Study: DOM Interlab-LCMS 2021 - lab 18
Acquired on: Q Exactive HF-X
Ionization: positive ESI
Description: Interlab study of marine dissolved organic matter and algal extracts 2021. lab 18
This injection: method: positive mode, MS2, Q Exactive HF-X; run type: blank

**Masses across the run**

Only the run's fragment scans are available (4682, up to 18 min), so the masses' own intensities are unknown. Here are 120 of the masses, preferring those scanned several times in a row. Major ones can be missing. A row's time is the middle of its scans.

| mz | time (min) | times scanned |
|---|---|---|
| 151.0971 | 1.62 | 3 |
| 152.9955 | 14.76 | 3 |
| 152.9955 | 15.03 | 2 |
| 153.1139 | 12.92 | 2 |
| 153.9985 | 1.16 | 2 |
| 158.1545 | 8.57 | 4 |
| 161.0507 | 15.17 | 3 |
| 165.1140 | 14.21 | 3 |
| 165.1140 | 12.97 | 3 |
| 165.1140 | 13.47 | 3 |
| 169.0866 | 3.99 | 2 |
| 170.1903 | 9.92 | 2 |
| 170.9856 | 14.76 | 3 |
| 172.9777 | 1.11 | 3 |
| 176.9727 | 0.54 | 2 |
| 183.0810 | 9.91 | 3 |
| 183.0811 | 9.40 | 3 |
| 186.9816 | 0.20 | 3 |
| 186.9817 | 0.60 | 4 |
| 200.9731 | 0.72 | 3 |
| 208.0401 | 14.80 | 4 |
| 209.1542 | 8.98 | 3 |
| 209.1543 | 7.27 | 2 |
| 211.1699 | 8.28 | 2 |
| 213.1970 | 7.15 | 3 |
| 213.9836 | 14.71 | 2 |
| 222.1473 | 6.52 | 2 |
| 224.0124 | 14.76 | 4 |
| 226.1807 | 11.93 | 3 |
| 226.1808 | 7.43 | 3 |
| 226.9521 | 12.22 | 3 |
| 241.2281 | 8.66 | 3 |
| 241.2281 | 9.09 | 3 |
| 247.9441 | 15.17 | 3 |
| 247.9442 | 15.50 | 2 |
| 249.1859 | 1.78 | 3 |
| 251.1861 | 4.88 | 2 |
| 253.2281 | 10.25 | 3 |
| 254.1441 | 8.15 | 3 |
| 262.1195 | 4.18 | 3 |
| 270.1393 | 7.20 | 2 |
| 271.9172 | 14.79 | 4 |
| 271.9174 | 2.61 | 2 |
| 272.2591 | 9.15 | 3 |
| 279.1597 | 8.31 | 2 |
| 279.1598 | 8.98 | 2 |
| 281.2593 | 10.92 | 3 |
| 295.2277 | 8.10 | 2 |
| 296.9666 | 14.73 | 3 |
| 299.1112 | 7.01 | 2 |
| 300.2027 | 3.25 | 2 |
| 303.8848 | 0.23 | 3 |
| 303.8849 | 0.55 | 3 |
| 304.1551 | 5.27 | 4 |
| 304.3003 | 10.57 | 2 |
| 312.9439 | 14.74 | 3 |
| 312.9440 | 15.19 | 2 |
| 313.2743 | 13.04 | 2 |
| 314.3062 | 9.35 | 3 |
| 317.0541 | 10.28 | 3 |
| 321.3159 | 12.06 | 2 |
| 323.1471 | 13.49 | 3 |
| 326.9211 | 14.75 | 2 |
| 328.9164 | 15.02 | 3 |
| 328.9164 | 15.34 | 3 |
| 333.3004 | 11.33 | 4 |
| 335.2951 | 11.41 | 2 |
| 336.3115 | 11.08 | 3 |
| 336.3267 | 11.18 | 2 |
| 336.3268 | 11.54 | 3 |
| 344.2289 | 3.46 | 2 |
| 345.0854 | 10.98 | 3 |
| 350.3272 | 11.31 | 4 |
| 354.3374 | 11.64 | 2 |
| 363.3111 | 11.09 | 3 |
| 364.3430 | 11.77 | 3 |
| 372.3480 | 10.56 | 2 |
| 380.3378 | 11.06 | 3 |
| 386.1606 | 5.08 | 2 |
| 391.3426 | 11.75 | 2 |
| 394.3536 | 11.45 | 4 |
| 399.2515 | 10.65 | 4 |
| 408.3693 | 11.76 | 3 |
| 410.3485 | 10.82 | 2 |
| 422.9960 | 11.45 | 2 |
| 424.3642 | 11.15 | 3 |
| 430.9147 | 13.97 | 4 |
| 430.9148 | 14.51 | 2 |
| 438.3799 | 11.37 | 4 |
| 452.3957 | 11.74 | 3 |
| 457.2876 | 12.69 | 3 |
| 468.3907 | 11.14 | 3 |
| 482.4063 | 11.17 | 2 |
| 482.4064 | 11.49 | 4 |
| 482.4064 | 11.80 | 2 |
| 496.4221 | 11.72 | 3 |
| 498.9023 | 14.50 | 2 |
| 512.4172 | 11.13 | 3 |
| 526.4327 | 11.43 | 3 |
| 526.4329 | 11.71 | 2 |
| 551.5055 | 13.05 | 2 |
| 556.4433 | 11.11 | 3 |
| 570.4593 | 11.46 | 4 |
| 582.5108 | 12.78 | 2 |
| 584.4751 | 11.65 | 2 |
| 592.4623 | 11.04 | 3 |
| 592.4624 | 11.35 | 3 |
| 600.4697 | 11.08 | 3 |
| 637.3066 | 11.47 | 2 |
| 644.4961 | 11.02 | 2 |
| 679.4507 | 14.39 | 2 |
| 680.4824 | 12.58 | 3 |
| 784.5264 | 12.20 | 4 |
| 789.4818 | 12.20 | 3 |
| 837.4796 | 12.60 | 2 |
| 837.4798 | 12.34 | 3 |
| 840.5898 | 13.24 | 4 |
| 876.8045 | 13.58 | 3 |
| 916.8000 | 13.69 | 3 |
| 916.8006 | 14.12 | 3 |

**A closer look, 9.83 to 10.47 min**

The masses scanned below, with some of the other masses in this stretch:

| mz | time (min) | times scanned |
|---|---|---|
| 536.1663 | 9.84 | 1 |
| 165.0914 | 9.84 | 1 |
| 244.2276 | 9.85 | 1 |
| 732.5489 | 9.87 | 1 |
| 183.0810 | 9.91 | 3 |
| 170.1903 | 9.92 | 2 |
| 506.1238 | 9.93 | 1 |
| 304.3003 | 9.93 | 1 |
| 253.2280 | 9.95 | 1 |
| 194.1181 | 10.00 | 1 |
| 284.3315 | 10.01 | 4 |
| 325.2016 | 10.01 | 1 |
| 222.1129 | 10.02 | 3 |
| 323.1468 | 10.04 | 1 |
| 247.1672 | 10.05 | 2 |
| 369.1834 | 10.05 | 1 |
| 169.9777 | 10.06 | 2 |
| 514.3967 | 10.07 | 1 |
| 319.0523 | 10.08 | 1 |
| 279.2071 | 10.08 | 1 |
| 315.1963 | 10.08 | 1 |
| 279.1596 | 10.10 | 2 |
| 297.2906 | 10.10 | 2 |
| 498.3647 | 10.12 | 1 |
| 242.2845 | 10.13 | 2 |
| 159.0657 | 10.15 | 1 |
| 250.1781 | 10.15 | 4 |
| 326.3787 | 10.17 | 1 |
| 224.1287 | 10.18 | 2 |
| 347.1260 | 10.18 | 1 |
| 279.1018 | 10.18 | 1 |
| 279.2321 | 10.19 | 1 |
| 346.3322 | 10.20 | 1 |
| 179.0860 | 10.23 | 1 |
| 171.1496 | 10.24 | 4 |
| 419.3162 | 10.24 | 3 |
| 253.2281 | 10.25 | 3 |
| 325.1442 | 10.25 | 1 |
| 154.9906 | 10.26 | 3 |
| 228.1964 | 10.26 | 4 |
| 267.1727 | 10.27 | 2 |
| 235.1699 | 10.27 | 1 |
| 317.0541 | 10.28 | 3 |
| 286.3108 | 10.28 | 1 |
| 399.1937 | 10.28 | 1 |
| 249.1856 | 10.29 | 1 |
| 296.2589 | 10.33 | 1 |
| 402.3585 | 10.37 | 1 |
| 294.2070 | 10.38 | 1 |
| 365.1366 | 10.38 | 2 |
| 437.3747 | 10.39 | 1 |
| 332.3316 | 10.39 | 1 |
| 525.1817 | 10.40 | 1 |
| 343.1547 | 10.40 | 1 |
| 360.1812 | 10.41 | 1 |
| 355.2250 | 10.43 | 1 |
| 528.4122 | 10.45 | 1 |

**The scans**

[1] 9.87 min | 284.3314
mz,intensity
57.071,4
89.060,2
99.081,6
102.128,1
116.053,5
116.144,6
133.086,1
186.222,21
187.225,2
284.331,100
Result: Peaks explained: 186.222 C12H28N+, 116.144 C7H18N+, 102.128 C6H16N+, 57.071 C4H9+. Tentative composition C19H42N+.

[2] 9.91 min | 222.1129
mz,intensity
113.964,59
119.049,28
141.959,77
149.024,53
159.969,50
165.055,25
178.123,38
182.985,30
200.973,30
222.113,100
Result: Tentative composition C12H16NO3+. This spectrum alone may not be enough to confirm it.

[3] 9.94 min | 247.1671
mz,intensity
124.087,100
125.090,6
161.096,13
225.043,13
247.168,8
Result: Tentative composition C12H19N6+. This spectrum alone may not be enough to confirm it.

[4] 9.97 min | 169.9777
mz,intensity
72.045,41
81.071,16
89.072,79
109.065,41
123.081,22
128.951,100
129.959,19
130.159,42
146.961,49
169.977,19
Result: Likely iron adduct ion: FeC4H6N2O2+. A better scan would help confirm this.

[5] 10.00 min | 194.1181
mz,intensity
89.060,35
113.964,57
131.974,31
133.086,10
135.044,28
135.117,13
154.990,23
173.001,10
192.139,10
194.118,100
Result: Likely formula C11H15NO2 ([M+H]+, ion C11H16NO2+).

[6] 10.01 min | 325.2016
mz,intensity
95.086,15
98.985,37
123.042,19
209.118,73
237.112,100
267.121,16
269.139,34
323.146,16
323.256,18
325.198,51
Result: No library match. No formula scored well. Neutral losses: C4H8 to 269.139. Small ions: 95.086 C7H11+.

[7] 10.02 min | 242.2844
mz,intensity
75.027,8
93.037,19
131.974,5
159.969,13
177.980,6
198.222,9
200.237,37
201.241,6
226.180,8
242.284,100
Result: Fragment formulas: 200.237 C13H30N+, 198.222 C13H28N+. The ion is C16H36N+.

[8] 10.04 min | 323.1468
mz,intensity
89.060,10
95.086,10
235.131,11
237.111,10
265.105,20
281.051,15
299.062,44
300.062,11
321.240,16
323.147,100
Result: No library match. No formula scored well. Small ions: 95.086 C7H11+, 89.060 C4H9O2+. Often a marker: 89.060 (polyethylene glycol unit); isomers are possible.

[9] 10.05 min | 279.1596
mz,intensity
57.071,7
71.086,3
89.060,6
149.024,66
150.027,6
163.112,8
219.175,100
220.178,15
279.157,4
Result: Tentatively Diisobutyl phthalate, CC(C)COC(=O)c1ccccc1C(=O)OCC(C)C or a related isomer (C16H22O4, [M+H]+).

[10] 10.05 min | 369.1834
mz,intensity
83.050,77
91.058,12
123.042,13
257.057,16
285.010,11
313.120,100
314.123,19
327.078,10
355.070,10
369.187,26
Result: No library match. Tentative formulas, best first: C19H30O5P+ 0.44. Neutral losses: C4H8 to 313.120. Small ions: 83.050 C5H7O+.

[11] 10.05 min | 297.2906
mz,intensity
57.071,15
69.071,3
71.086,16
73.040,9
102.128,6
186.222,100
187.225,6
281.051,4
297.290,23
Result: Likely formula C18H36N2O ([M+H]+, ion C18H37N2O+).
Candidates for C18H36N2O [M+H]+, with the chance of each:
0.18 1-cyclopentyl-3-dodecylurea, CCCCCCCCCCCCNC(=O)NC1CCCC1
0.17 [(Z)-heptadec-8-enyl]urea, CCCCCCCCC=CCCCCCCCNC(N)=O
0.65 not listed

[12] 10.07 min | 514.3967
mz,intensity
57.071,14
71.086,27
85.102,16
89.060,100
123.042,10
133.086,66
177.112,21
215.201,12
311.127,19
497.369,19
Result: Assigned ions: 497.369 C25H53O9+, 177.112 C8H17O4+, 133.086 C6H13O3+, 89.060 C4H9O2+, 85.102 C6H13+, 71.086 C5H11+. Likely formula C25H52O9 ([M+NH4]+, ion C25H56NO9+).
Candidates for C25H52O9 [M+NH4]+, with the chance of each:
0.46 CCCCCCCCCOCCOCCOCCOCCOCCOCCOCCOCCO
0.03 CC(C)CCCCCCOCCOCCOCCOCCOCCOCCOCCOCCO (in silico)
0.51 not listed

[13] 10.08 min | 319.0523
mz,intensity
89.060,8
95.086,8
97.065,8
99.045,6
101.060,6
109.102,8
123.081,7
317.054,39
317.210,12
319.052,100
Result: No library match. No formula scored well. Small ions: 109.102 C8H13+, 101.060 C5H9O2+, 97.065 C6H9O+, 95.086 C7H11+, 89.060 C4H9O2+. Often a marker: 89.060 (polyethylene glycol unit); isomers are possible.

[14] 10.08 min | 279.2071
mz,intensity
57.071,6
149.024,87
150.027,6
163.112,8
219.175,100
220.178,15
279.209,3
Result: Likely formula C16H26N2O2 ([M+H]+, ion C16H27N2O2+). Some main peaks are unassigned, so the spectrum may be mixed.

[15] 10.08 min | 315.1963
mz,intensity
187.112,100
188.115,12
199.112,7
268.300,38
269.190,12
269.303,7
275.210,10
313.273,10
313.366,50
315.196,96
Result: Tentatively CC(C)c1ccc2c(c1)C(=O)CC1C(C)(C(=O)O)CCCC21C (C20H26O3, [M+H]+).
Candidates for C20H26O3 [M+H]+, with the chance of each:
0.52 CC(C)c1ccc2c(c1)C(=O)CC1C(C)(C(=O)O)CCCC21C
0.03 12-Oxograndiflorenic acid, C=C1CC23CCC4C(C)(C(=O)O)CCCC4(C)C2=CC(=O)C1C3
0.45 not listed

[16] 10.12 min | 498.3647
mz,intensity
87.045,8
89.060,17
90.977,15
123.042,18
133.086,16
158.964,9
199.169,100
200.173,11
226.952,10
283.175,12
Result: Tentatively CCCCCCCCCC(=O)OCCOCCOCCOCCOCCOCCOCCO (C24H48O9, [M+NH4]+).
Candidates for C24H48O9 [M+NH4]+, with the chance of each:
0.53 CCCCCCCCCC(=O)OCCOCCOCCOCCOCCOCCOCCO
0.47 not listed

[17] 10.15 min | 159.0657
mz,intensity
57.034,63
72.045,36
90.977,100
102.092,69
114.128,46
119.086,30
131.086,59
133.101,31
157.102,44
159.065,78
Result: Likely formula C7H10O4 ([M+H]+, ion C7H11O4+).

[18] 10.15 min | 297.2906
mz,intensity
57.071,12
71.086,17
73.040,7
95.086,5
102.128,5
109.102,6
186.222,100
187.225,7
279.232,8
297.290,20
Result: Likely formula C18H36N2O ([M+H]+, ion C18H37N2O+).
Candidates for C18H36N2O [M+H]+, with the chance of each:
0.18 1-cyclopentyl-3-dodecylurea, CCCCCCCCCCCCNC(=O)NC1CCCC1
0.17 [(Z)-heptadec-8-enyl]urea, CCCCCCCCC=CCCCCCCCNC(N)=O
0.65 not listed

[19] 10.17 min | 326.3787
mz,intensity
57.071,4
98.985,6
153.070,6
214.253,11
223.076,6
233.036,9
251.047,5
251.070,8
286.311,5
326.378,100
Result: Assigned product ions: 214.253 C14H32N+, 57.071 C4H9+. Tentative composition C22H48N+.

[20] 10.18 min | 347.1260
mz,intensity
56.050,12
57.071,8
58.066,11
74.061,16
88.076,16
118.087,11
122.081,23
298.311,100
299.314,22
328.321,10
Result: Tentative composition C20H20NaO4+. Another ion of the same compound would help confirm this.

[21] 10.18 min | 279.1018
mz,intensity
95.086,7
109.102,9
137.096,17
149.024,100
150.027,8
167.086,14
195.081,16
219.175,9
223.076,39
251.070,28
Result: Fragment formulas: 223.076 C15H11O2+, 149.024 C8H5O3+. Likely formula C18H14O3 ([M+H]+, ion C18H15O3+).
Candidates for C18H14O3 [M+H]+, with the chance of each:
0.34 2-ethoxy-3-phenylnaphthalene-1,4-dione, CCOC1=C(c2ccccc2)C(=O)c2ccccc2C1=O
0.05 2-ethoxy-6-phenylnaphthalene-1,4-dione, CCOC1=CC(=O)c2cc(-c3ccccc3)ccc2C1=O
0.61 not listed

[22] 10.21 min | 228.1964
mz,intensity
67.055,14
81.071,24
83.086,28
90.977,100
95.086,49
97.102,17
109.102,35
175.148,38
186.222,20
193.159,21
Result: The ion is C13H26NO2+.

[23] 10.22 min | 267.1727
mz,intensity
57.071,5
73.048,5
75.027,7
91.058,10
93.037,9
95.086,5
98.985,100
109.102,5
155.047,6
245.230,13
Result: Assigned ions: 155.047 C4H12O4P+, 109.102 C8H13+, 98.985 H4O4P+, 95.086 C7H11+, 57.071 C4H9+. Likely formula C12H27O4P ([M+H]+, ion C12H28O4P+).
Candidates for C12H27O4P [M+H]+, with the chance of each:
0.34 Tributyl phosphate, CCCCOP(=O)(OCCCC)OCCCC
0.08 Triisobutyl phosphate, CC(C)COP(=O)(OCC(C)C)OCC(C)C
0.58 not listed

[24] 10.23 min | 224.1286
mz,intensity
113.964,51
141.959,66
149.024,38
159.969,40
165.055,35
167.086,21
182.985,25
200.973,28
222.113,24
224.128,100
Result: Tentative composition C12H18NO3+. This spectrum alone may not be enough to confirm it. Some main peaks are unassigned, so the spectrum may be mixed.

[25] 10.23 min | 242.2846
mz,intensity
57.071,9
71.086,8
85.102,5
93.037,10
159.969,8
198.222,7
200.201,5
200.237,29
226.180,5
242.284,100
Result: Fragment formulas: 200.237 C13H30N+, 198.222 C13H28N+, 85.102 C6H13+, 71.086 C5H11+, 57.071 C4H9+. The ion is C16H36N+. Likely class: Organonitrogen compounds.

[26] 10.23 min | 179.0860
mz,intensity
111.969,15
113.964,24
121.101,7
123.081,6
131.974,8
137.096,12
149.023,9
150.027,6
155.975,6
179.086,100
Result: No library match. No formula scored well.

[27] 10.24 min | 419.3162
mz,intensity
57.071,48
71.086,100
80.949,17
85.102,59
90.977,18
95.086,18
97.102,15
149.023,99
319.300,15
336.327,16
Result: Likely formula C26H42O4 ([M+H]+, ion C26H43O4+).

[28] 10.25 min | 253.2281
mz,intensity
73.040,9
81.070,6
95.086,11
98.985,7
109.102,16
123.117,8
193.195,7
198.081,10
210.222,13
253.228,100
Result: Tentative composition C15H29N2O+.

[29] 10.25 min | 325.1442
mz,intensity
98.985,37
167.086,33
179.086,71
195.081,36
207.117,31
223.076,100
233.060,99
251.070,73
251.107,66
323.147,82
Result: Fragments: 251.107 C17H15O2+, 251.070 C16H11O3+, 223.076 C15H11O2+, 195.081 C14H11O+, 179.086 C14H11+, 167.086 C13H11+. Likely formula C20H20O4 ([M+H]+, ion C20H21O4+).

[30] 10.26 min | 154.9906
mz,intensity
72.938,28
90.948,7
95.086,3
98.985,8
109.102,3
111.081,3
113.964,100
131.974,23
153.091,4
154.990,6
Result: Reads as inorganic or metal-containing ion.

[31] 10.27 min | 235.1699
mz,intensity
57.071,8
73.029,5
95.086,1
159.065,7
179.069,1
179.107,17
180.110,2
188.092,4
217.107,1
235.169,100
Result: Likely formula C15H22O2 ([M+H]+, ion C15H23O2+).
Candidates for C15H22O2 [M+H]+, with the chance of each:
0.31 Petasol, C=C(C)C1CC2(C)C(=CC1=O)CCC(O)C2C
0.04 3,5-Ditert-butyl-4-hydroxybenzaldehyde, CC(C)(C)c1cc(C=O)cc(C(C)(C)C)c1O
0.03 3,5-Di-tert-butylsalicylaldehyde, CC(C)(C)c1cc(C=O)c(O)c(C(C)(C)C)c1
0.62 not listed

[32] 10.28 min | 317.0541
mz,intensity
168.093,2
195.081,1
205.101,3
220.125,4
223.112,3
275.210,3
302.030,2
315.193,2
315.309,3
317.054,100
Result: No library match. No formula scored well.

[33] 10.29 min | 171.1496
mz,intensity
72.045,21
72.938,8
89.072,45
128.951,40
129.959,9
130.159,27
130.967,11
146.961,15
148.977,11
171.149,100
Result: Assigned product ions: 89.072 C3H9N2O+, 72.045 C3H6NO+. Likely formula C9H18N2O ([M+H]+, ion C9H19N2O+).

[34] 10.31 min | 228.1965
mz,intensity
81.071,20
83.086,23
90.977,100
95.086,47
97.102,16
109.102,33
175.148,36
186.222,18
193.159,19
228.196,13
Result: Assigned ions: 175.148 C13H19+, 109.102 C8H13+, 95.086 C7H11+. The ion is C13H26NO2+.

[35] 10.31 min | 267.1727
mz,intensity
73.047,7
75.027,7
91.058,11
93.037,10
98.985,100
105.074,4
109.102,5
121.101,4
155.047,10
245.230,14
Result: Peaks explained: 155.047 C4H12O4P+, 121.101 C9H13+, 109.102 C8H13+, 98.985 H4O4P+. Tentatively Tributyl phosphate, CCCCOP(=O)(OCCCC)OCCCC (C12H27O4P, [M+H]+).
Candidates for C12H27O4P [M+H]+, with the chance of each:
0.57 Tributyl phosphate, CCCCOP(=O)(OCCCC)OCCCC
0.08 Triisobutyl phosphate, CC(C)COP(=O)(OCC(C)C)OCC(C)C
0.35 not listed

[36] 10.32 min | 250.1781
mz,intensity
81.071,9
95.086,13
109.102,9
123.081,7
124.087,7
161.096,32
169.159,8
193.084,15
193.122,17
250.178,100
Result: The ion is C13H25NNaO2+. Another ion of the same compound would help confirm this.

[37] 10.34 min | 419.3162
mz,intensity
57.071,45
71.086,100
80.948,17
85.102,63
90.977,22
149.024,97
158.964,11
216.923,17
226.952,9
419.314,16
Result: Fragments: 149.024 C8H5O3+, 85.102 C6H13+, 71.086 C5H11+, 57.071 C4H9+. Likely formula C26H42O4 ([M+H]+, ion C26H43O4+). Likely class: Benzene and substituted derivatives.

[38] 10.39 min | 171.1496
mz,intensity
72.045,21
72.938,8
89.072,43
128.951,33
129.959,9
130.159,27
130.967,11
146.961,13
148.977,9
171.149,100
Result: Likely formula C9H18N2O ([M+H]+, ion C9H19N2O+).

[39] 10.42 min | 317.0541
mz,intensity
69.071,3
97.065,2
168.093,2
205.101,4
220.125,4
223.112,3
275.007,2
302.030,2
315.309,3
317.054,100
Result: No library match. No formula scored well. Neutral losses: C3H6 to 275.007. Small ions: 97.065 C6H9O+, 69.071 C5H9+.

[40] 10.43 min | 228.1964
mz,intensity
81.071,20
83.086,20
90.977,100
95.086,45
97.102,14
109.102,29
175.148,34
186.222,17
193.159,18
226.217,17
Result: The ion is C13H26NO2+.

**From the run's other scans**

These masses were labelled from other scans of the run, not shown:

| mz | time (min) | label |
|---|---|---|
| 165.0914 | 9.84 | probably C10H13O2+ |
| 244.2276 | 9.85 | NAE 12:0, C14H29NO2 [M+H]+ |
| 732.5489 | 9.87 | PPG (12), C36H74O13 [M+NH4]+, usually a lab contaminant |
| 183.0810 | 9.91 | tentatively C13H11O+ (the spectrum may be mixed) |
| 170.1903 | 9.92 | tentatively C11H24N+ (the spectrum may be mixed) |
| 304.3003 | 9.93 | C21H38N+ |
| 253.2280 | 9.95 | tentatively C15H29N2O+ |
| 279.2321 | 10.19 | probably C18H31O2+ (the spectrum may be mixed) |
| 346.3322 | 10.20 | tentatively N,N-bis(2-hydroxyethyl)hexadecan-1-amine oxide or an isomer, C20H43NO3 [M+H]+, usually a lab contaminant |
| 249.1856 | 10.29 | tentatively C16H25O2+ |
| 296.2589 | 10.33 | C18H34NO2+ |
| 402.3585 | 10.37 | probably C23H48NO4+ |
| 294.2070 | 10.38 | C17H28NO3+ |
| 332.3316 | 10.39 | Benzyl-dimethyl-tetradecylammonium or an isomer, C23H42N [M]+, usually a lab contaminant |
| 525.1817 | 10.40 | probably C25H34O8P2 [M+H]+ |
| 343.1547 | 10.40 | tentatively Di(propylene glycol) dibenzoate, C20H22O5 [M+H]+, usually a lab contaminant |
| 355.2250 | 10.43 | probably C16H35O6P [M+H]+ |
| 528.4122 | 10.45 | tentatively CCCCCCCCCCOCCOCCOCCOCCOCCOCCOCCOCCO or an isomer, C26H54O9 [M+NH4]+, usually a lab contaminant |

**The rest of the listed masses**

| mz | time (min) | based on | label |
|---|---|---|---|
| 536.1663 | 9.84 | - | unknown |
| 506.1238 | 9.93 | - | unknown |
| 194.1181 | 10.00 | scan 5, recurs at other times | probably C11H15NO2 [M+H]+ (perhaps background, or a peak's tail) |
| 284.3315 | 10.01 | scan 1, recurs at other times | tentatively C19H42N+ (perhaps background, or a peak's tail) |
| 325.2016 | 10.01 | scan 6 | unknown |
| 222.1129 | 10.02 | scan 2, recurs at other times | tentatively C12H16NO3+ (perhaps background, or a peak's tail) |
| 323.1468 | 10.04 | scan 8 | unknown |
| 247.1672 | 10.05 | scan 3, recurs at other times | tentatively C12H19N6+ (perhaps background, or a peak's tail) |
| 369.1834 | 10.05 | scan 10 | unknown |
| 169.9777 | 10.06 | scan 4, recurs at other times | probably an iron adduct ion (perhaps background, or a peak's tail) |
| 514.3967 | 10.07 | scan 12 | probably C25H52O9 [M+NH4]+ |
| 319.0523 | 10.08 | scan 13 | unknown |
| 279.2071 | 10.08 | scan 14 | probably C16H26N2O2 [M+H]+ (the spectrum may be mixed) |
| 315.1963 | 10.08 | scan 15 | tentatively CC(C)c1ccc2c(c1)C(=O)CC1C(C)(C(=O)O)CCCC21C, C20H26O3 [M+H]+ |
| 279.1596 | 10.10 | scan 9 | tentatively Diisobutyl phthalate or an isomer, C16H22O4 [M+H]+, usually a lab contaminant |
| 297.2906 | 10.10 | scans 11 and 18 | probably C18H36N2O [M+H]+ |
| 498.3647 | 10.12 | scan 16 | tentatively CCCCCCCCCC(=O)OCCOCCOCCOCCOCCOCCOCCO, C24H48O9 [M+NH4]+, usually a lab contaminant |
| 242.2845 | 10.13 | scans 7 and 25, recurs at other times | probably C16H36N+ (perhaps background, or a peak's tail) |
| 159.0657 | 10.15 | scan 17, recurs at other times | probably C7H10O4 [M+H]+ (perhaps background, or a peak's tail) |
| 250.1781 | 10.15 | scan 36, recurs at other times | probably C13H25NNaO2+ (perhaps background, or a peak's tail) |
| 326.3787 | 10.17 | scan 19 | tentatively C22H48N+ |
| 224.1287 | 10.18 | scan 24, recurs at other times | tentatively C12H18NO3+ (the spectrum may be mixed) (perhaps background, or a peak's tail) |
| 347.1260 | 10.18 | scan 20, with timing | probably [M+Na]+ of the molecule that gives 325.1442 (C20H20O4) |
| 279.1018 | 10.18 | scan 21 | probably C18H14O3 [M+H]+ |
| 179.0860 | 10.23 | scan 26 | unknown |
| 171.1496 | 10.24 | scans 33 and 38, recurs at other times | probably C9H18N2O [M+H]+ (perhaps background, or a peak's tail) |
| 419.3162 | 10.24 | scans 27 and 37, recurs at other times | probably C26H42O4 [M+H]+ (perhaps background, or a peak's tail) |
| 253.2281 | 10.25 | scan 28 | tentatively C15H29N2O+ |
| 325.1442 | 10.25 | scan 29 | probably C20H20O4 [M+H]+ |
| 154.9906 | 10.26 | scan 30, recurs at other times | probably an inorganic or metal-containing ion (perhaps background, or a peak's tail) |
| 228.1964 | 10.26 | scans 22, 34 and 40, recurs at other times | C13H26NO2+ (perhaps background, or a peak's tail) |
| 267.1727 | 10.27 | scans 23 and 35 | tentatively Tributyl phosphate, C12H27O4P [M+H]+, usually a lab contaminant |
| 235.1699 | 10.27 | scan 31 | probably C15H22O2 [M+H]+ |
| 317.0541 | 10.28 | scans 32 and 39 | unknown |
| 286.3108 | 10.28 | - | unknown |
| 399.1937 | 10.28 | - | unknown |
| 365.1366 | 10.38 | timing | probably [M+Na]+ of the molecule that gives 343.1547 (tentatively Di(propylene glycol) dibenzoate), usually a lab contaminant |
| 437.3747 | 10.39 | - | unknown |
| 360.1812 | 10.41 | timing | probably [M+NH4]+ of the molecule that gives 343.1547 (tentatively Di(propylene glycol) dibenzoate), usually a lab contaminant |

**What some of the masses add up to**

- At 10.25 min, 2 masses probably come from one molecule, C20H20O4: 325.1442 [M+H]+ and 347.1260 [M+Na]+.
- At 10.40 min, 3 masses probably come from one molecule, tentatively Di(propylene glycol) dibenzoate (C20H22O5), usually a lab contaminant: 343.1547 [M+H]+, 365.1366 [M+Na]+ and 360.1812 [M+NH4]+.